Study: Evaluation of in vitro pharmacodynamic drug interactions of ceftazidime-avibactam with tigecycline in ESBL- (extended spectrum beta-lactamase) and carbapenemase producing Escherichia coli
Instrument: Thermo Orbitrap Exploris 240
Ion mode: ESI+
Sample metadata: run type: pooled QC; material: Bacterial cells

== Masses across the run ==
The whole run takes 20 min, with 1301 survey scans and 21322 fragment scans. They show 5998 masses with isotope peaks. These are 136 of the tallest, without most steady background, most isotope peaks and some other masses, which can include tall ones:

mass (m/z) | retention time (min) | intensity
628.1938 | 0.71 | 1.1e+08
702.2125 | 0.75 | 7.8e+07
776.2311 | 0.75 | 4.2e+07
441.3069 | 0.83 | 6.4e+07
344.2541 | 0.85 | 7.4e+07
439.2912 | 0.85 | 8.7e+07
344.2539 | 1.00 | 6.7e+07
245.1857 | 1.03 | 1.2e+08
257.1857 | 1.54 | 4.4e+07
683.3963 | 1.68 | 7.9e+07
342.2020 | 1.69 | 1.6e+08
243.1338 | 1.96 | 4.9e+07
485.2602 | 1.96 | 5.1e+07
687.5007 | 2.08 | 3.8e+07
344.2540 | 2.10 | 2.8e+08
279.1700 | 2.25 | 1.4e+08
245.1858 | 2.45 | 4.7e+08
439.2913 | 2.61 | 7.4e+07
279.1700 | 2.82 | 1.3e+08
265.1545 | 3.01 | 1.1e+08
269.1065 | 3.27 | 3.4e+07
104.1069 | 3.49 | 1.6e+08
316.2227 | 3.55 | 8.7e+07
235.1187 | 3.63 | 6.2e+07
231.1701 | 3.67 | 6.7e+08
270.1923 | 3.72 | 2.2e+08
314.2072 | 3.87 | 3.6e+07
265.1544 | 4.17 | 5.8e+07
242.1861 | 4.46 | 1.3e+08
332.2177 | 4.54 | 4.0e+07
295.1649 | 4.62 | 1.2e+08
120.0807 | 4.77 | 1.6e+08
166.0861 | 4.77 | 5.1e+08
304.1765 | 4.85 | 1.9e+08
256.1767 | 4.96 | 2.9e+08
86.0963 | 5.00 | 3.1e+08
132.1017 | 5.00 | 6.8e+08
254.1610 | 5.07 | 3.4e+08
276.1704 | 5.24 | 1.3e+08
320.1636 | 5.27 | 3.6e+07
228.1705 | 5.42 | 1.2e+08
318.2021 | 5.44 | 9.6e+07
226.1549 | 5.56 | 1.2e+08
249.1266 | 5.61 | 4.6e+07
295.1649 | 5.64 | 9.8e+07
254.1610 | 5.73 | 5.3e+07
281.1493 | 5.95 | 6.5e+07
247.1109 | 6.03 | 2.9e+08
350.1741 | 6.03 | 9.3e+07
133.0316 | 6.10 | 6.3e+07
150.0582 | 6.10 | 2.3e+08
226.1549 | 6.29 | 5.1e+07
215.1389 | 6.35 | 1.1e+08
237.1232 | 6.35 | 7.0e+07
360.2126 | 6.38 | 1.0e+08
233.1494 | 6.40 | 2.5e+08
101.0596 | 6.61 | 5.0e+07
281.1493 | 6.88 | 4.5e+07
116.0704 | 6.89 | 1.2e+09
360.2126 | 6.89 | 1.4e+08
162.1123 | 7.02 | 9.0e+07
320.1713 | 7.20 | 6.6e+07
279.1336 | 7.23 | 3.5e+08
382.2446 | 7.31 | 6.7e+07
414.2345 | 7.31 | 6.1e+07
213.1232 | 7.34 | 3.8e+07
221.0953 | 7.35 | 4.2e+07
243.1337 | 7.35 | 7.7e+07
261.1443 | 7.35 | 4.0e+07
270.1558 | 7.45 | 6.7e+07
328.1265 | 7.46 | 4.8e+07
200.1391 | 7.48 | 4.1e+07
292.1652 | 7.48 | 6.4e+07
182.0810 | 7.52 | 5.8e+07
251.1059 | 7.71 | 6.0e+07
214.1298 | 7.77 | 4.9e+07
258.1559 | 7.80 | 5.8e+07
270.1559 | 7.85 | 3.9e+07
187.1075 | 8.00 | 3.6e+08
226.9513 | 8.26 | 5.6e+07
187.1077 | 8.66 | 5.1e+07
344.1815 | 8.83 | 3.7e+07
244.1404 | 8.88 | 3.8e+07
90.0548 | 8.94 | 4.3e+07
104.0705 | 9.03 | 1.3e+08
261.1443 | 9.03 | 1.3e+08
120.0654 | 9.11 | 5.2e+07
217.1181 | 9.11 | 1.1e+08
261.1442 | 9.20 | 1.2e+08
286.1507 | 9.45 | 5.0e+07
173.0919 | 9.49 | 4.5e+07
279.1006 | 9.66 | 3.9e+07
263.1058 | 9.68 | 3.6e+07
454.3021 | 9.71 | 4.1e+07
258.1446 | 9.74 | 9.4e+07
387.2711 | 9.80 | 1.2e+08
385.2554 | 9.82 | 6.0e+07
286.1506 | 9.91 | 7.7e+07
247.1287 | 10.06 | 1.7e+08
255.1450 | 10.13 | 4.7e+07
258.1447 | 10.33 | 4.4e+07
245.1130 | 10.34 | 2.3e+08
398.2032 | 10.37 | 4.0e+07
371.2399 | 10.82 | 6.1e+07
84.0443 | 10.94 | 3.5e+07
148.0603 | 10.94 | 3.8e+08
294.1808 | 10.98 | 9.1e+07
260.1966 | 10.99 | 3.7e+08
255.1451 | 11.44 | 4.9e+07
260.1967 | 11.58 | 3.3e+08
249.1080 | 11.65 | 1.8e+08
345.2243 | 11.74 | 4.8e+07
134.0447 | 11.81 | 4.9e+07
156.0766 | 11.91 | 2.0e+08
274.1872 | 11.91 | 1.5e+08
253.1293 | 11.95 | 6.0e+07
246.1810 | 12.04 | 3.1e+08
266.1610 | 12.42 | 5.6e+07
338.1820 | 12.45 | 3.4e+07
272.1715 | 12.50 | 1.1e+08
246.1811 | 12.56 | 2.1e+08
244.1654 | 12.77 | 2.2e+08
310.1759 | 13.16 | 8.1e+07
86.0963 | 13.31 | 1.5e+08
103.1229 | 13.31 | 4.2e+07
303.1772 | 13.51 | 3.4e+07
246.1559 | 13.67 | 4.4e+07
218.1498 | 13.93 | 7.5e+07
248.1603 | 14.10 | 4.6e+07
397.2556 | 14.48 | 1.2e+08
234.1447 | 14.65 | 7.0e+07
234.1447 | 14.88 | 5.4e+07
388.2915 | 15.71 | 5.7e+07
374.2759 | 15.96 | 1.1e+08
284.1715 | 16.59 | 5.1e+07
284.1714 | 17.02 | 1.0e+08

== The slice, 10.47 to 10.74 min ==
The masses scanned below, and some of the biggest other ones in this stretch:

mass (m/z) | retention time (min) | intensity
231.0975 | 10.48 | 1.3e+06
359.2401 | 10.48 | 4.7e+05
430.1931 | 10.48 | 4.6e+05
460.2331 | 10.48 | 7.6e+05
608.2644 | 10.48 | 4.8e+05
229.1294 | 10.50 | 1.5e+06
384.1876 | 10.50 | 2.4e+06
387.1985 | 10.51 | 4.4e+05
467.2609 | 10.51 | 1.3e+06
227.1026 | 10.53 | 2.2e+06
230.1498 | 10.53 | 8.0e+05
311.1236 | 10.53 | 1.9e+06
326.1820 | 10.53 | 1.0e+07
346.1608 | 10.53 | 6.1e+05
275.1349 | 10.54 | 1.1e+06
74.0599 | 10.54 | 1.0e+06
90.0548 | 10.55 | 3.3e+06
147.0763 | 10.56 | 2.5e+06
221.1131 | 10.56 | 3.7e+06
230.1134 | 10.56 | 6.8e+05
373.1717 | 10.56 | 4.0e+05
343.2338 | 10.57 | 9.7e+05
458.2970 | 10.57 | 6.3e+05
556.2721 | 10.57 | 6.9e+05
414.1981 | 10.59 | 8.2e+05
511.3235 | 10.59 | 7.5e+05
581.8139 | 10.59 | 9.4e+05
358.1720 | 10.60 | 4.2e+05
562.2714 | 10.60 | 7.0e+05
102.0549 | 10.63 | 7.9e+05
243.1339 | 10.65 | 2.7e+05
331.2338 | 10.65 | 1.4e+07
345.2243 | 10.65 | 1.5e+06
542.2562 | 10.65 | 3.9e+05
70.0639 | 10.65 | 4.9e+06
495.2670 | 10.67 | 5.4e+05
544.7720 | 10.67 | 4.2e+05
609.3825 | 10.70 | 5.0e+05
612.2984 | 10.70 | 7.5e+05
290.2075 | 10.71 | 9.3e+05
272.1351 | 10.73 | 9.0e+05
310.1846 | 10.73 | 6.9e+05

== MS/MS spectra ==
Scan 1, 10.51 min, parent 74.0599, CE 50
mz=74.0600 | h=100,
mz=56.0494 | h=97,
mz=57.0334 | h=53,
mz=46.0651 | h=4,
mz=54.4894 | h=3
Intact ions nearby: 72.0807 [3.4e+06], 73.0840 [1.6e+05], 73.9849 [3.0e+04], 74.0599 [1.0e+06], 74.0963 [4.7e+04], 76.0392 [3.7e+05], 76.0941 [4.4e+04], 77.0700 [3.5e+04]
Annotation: Precursor loses NH3 to 57.0334, H2O to 56.0494. Fragment formulas: 57.0334 C3H5O+, 56.0494 C3H6N+, 46.0651 C2H8N+. The ion is C3H8NO+. May be an in-source fragment. Confidence 1.00.

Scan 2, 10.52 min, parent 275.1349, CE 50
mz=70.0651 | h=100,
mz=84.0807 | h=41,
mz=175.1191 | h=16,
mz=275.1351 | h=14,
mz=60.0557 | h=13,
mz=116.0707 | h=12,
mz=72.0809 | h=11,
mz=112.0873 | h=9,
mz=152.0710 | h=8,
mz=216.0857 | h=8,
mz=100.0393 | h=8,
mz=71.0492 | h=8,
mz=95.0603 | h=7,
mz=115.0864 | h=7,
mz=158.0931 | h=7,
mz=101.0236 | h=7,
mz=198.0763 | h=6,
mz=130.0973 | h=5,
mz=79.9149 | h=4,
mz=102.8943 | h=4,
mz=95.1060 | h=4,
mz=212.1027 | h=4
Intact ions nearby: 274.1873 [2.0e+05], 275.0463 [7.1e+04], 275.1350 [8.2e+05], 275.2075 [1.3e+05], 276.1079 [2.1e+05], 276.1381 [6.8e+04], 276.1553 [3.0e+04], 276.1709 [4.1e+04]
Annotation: Peaks explained: 175.1191 C6H15N4O2+, 116.0707 C5H10NO2+, 84.0807 C5H10N+, 70.0651 C4H8N+. [M+H]+ of C10H18N4O5; a weak lead is 5-carbamimidamido-2-(3-carboxypropanoylamino)pentanoic acid, NC(N)=NCCCC(NC(=O)CCC(=O)O)C(=O)O or something close to it. Confidence 0.61. Likely class: Carboxylic acids and derivatives.

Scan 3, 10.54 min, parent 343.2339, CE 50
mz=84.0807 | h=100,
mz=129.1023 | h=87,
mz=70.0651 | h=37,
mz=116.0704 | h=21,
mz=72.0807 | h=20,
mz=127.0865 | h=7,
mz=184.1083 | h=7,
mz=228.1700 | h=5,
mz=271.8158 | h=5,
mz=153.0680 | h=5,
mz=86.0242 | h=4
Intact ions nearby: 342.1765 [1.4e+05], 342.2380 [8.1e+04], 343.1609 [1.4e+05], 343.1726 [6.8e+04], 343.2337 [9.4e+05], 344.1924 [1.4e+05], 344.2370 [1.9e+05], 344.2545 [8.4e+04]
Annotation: Assigned product ions: 129.1023 C6H13N2O+, 116.0704 C5H10NO2+, 84.0807 C5H10N+, 70.0651 C4H8N+. [M+H]+ of C16H30N4O4; a weak lead is Lys-Val-Pro, CC(C)C(NC(=O)C(N)CCCCN)C(=O)N1CCCC1C(=O)O or something close to it. Confidence 0.50. Likely class: Carboxylic acids and derivatives.
Structure candidates for C16H30N4O4 [M+H]+, most likely first: 0.38 Lys-Val-Pro, CC(C)C(NC(=O)C(N)CCCCN)C(=O)N1CCCC1C(=O)O; 0.03 Val-Lys-Pro, CC(C)C(N)C(=O)NC(CCCCN)C(=O)N1CCCC1C(=O)O; 0.59 something else

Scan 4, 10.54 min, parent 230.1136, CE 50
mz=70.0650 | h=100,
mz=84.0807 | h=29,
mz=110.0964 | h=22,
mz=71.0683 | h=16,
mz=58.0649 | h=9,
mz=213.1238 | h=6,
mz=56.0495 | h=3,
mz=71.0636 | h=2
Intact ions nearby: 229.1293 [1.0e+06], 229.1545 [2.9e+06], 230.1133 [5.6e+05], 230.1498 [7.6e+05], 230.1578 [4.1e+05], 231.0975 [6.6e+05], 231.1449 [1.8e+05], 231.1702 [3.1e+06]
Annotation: Assigned ions: 110.0964 C7H12N+, 84.0807 C5H10N+, 70.0650 C4H8N+, 58.0649 C3H8N+. [M+H]+ of C9H15N3O4; a weak lead is prolylasparagine, NC(=O)CC(NC(=O)C1CCCN1)C(=O)O or something close to it. Confidence 0.52. The spectrum may be mixed.

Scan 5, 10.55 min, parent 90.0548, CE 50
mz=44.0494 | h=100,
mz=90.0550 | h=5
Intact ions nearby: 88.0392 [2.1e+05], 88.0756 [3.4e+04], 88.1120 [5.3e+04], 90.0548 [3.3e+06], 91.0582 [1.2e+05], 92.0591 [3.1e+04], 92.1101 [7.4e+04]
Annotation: Precursor loses CH2O2 to 44.0494. The ion is C3H8NO2+. Confidence 1.00. Likely class: Carboxylic acids and derivatives. May be an in-source fragment.

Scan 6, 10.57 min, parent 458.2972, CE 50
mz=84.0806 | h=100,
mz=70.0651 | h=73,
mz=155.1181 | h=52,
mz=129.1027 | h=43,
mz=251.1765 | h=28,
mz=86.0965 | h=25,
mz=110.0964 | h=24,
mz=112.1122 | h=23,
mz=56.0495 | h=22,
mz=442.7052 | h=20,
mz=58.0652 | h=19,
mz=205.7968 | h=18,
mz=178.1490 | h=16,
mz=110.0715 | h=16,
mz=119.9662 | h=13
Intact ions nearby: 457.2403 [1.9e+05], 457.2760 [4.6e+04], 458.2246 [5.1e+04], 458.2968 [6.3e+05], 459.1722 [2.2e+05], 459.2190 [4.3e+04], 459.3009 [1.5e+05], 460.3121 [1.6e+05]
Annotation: Ion C21H40N5O6+, likely [M+H]+ of C21H39N5O6; structure open. A better scan would help confirm this. Confidence 0.75.

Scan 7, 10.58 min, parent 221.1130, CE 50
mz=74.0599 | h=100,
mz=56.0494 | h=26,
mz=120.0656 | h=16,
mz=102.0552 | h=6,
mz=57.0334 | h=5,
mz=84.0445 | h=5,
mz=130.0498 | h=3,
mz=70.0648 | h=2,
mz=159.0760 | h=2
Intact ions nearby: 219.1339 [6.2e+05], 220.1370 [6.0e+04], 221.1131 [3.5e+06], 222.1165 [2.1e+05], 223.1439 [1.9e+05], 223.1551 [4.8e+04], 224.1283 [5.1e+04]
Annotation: Assigned ions: 120.0656 C4H10NO3+, 74.0599 C3H8NO+, 56.0494 C3H6N+. [M+H]+ of C8H16N2O5; a weak lead is threonyl-threonine, CC(O)C(N)C(=O)NC(C(=O)O)C(C)O or something close to it. Confidence 0.67. Likely class: Carboxylic acids and derivatives.

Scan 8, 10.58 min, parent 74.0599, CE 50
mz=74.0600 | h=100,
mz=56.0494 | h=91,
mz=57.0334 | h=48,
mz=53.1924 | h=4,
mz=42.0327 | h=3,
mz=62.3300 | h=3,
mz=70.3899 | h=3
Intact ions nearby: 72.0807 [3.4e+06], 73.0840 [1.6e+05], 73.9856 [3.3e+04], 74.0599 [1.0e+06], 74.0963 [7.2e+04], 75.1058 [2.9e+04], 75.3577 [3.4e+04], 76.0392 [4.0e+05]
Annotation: Precursor loses NH3 to 57.0334, H2O to 56.0494. Peaks explained: 57.0334 C3H5O+, 56.0494 C3H6N+. The ion is C3H8NO+. May be an in-source fragment. Confidence 1.00.

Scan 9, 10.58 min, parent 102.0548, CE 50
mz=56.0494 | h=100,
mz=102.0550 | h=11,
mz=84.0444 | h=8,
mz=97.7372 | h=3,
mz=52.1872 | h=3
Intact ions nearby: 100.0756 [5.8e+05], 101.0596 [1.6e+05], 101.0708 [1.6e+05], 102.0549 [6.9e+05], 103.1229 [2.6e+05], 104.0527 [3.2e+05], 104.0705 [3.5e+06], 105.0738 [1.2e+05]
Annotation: Precursor loses CH2O2 to 56.0494. Assigned product ions: 84.0444 C4H6NO+, 56.0494 C3H6N+. The ion is C4H8NO2+. May be an in-source fragment. Confidence 1.00.

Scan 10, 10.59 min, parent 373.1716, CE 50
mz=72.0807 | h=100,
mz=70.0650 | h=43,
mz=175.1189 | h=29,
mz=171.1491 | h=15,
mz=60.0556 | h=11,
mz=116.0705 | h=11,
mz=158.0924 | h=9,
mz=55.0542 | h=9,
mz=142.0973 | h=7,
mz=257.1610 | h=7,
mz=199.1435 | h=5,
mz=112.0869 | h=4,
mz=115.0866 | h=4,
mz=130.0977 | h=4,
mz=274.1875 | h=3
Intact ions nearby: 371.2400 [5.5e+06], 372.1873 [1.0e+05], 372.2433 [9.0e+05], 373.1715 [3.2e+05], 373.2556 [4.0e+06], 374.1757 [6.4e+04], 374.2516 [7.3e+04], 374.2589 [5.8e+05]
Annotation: Formula candidates: C15H25N4O7+, score 0.91. The first would be C15H24N4O7 as [M+H]+. If C15H25N4O7+: assigned product ions: 175.1189 C6H15N4O2+, 171.1491 C9H19N2O+, 158.0924 C6H12N3O2+, 116.0705 C5H10NO2+, 72.0807 C4H10N+, 70.0650 C4H8N+. The spectrum may be mixed.

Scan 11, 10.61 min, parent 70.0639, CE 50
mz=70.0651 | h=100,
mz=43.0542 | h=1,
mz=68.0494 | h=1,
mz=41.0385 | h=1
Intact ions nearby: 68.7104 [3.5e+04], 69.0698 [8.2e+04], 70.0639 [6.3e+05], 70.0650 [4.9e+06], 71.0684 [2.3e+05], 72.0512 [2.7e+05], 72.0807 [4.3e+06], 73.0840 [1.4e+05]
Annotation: Tentative composition C4H8N+. Confidence 0.88.

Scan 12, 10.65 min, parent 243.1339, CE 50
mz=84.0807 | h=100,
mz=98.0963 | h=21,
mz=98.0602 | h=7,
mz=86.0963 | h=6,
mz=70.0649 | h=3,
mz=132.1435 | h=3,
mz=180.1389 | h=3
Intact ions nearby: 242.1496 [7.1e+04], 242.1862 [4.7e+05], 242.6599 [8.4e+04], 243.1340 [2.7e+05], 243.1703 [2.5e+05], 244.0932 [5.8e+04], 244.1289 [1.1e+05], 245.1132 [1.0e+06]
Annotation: Fragments: 98.0963 C6H12N+, 98.0602 C5H8NO+, 86.0963 C5H12N+, 84.0807 C5H10N+. Ion C11H19N2O4+, likely [M+H]+ of C11H18N2O4; structure open. Confidence 0.77. Likely class: Carboxylic acids and derivatives. The spectrum may be mixed.
Structure candidates for C11H18N2O4 [M+H]+, most likely first: 0.05 2-amino-6-[(2S)-2-aminopent-4-ynoyl]oxyhexanoic acid, C#CCC(N)C(=O)OCCCCC(N)C(=O)O; 0.04 C#CCOC(=O)N(C)CCCCC(N)C(=O)O (in silico); 0.04 2-amino-6-(but-3-ynoxycarbonylamino)hexanoic acid, C#CCCOC(=O)NCCCCC(N)C(=O)O; 0.03 C#CCOCC(=O)NCCCCC(N)C(=O)O (in silico); 0.84 something else

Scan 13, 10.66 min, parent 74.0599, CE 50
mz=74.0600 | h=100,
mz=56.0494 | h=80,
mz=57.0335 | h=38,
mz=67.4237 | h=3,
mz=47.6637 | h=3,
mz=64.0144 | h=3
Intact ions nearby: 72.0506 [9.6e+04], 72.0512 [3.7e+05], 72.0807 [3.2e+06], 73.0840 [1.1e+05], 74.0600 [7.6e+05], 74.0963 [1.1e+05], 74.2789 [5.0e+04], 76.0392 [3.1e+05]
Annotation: Precursor loses NH3 to 57.0335, H2O to 56.0494. Assigned ions: 57.0335 C3H5O+, 56.0494 C3H6N+. Ion C3H8NO+, likely [M+H]+ of C3H7NO; structure open. Confidence 0.83.
Structure candidates for C3H7NO [M+H]+, most likely first: 0.35 Propanamide, CCC(N)=O; 0.12 2-aminoprop-2-en-1-ol, C=C(N)CO; 0.08 Aminoacetone, CC(=O)CN; 0.08 N-Methylacetamide, CNC(C)=O; 0.37 something else

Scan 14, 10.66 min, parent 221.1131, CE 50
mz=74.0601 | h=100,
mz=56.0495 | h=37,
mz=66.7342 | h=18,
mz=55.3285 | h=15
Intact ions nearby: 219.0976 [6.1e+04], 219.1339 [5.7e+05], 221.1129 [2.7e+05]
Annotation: Fragments: 74.0601 C3H8NO+, 56.0495 C3H6N+. Ion C8H17N2O5+, likely [M+H]+ of C8H16N2O5; structure open. Confidence 0.87. Likely class: Carboxylic acids and derivatives.

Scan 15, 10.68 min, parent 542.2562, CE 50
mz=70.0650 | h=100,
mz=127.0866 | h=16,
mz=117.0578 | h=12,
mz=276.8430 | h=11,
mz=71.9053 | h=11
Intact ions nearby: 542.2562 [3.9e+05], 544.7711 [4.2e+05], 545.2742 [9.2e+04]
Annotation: The ion is C22H36N7O9+. Confidence 0.97. Likely class: Polypeptides. A better scan would help confirm this.

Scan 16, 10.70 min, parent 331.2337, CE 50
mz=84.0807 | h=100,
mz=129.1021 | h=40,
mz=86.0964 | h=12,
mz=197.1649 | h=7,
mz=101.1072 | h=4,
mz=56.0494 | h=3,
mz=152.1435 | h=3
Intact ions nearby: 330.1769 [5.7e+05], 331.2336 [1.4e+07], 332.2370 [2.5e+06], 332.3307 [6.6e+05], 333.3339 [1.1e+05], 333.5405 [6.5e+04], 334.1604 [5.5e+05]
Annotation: Fragment formulas: 197.1649 C11H21N2O+, 129.1021 C6H13N2O+, 86.0964 C5H12N+, 84.0807 C5H10N+. [M+H]+ of C15H30N4O4; a weak lead is Lys-Ala-Leu, CC(C)CC(NC(=O)C(C)NC(=O)C(N)CCCCN)C(=O)O or something close to it. Confidence 0.52. Likely class: Polypeptides.

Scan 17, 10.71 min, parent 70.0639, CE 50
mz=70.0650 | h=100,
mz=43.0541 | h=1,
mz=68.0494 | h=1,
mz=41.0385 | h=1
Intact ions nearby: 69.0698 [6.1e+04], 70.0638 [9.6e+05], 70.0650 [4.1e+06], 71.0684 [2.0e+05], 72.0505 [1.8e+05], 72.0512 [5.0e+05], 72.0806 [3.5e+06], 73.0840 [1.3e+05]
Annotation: Precursor loses HCN to 43.0541. Assigned product ions: 43.0541 C3H7+, 41.0385 C3H5+. Tentative composition C4H8N+. Confidence 0.88.

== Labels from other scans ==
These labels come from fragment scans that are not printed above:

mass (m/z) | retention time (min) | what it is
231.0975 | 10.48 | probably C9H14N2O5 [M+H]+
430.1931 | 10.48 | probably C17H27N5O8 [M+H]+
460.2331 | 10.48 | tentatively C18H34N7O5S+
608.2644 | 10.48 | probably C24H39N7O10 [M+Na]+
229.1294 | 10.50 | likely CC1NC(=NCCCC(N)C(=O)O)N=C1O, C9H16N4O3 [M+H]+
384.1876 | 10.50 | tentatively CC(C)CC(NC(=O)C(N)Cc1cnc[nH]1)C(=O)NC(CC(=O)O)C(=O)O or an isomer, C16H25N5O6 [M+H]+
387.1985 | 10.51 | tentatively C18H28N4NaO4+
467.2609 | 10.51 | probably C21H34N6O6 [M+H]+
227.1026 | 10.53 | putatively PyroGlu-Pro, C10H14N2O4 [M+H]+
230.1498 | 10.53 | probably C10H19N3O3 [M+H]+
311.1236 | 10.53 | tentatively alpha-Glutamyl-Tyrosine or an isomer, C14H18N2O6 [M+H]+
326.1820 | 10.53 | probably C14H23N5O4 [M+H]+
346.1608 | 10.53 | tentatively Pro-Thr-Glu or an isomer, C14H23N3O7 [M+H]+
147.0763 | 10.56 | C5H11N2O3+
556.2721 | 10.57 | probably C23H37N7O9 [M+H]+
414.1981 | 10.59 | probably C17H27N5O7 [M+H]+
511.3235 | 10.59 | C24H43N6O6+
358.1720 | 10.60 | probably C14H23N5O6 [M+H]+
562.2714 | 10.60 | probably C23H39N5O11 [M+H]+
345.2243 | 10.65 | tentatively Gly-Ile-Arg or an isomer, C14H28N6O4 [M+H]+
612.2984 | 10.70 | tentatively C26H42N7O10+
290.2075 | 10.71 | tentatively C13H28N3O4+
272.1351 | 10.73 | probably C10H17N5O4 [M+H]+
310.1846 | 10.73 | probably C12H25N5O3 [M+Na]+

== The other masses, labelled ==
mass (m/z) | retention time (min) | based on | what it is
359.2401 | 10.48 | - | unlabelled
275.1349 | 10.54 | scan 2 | tentatively 5-carbamimidamido-2-(3-carboxypropanoylamino)pentanoic acid or an isomer, C10H18N4O5 [M+H]+
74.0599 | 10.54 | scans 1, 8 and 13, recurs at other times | probably C3H7NO [M+H]+ (perhaps background, or a peak's tail)
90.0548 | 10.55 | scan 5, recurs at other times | C3H8NO2+ (perhaps background, or a peak's tail)
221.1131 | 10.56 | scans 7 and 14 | tentatively threonyl-threonine or an isomer, C8H16N2O5 [M+H]+
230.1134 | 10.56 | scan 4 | tentatively prolylasparagine or an isomer, C9H15N3O4 [M+H]+ (the spectrum may be mixed)
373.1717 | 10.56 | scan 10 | unlabelled
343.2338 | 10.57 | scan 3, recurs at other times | tentatively Lys-Val-Pro or an isomer, C16H30N4O4 [M+H]+ (perhaps background, or a peak's tail)
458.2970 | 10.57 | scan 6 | probably C21H39N5O6 [M+H]+
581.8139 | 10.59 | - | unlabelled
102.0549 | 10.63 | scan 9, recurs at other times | C4H8NO2+ (perhaps background, or a peak's tail)
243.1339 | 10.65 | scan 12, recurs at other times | probably C11H18N2O4 [M+H]+ (the spectrum may be mixed) (perhaps background, or a peak's tail)
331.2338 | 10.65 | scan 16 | tentatively Lys-Ala-Leu or an isomer, C15H30N4O4 [M+H]+
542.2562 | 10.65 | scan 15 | probably C22H36N7O9+
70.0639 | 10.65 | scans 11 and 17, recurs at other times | tentatively C4H8N+ (perhaps background, or a peak's tail)
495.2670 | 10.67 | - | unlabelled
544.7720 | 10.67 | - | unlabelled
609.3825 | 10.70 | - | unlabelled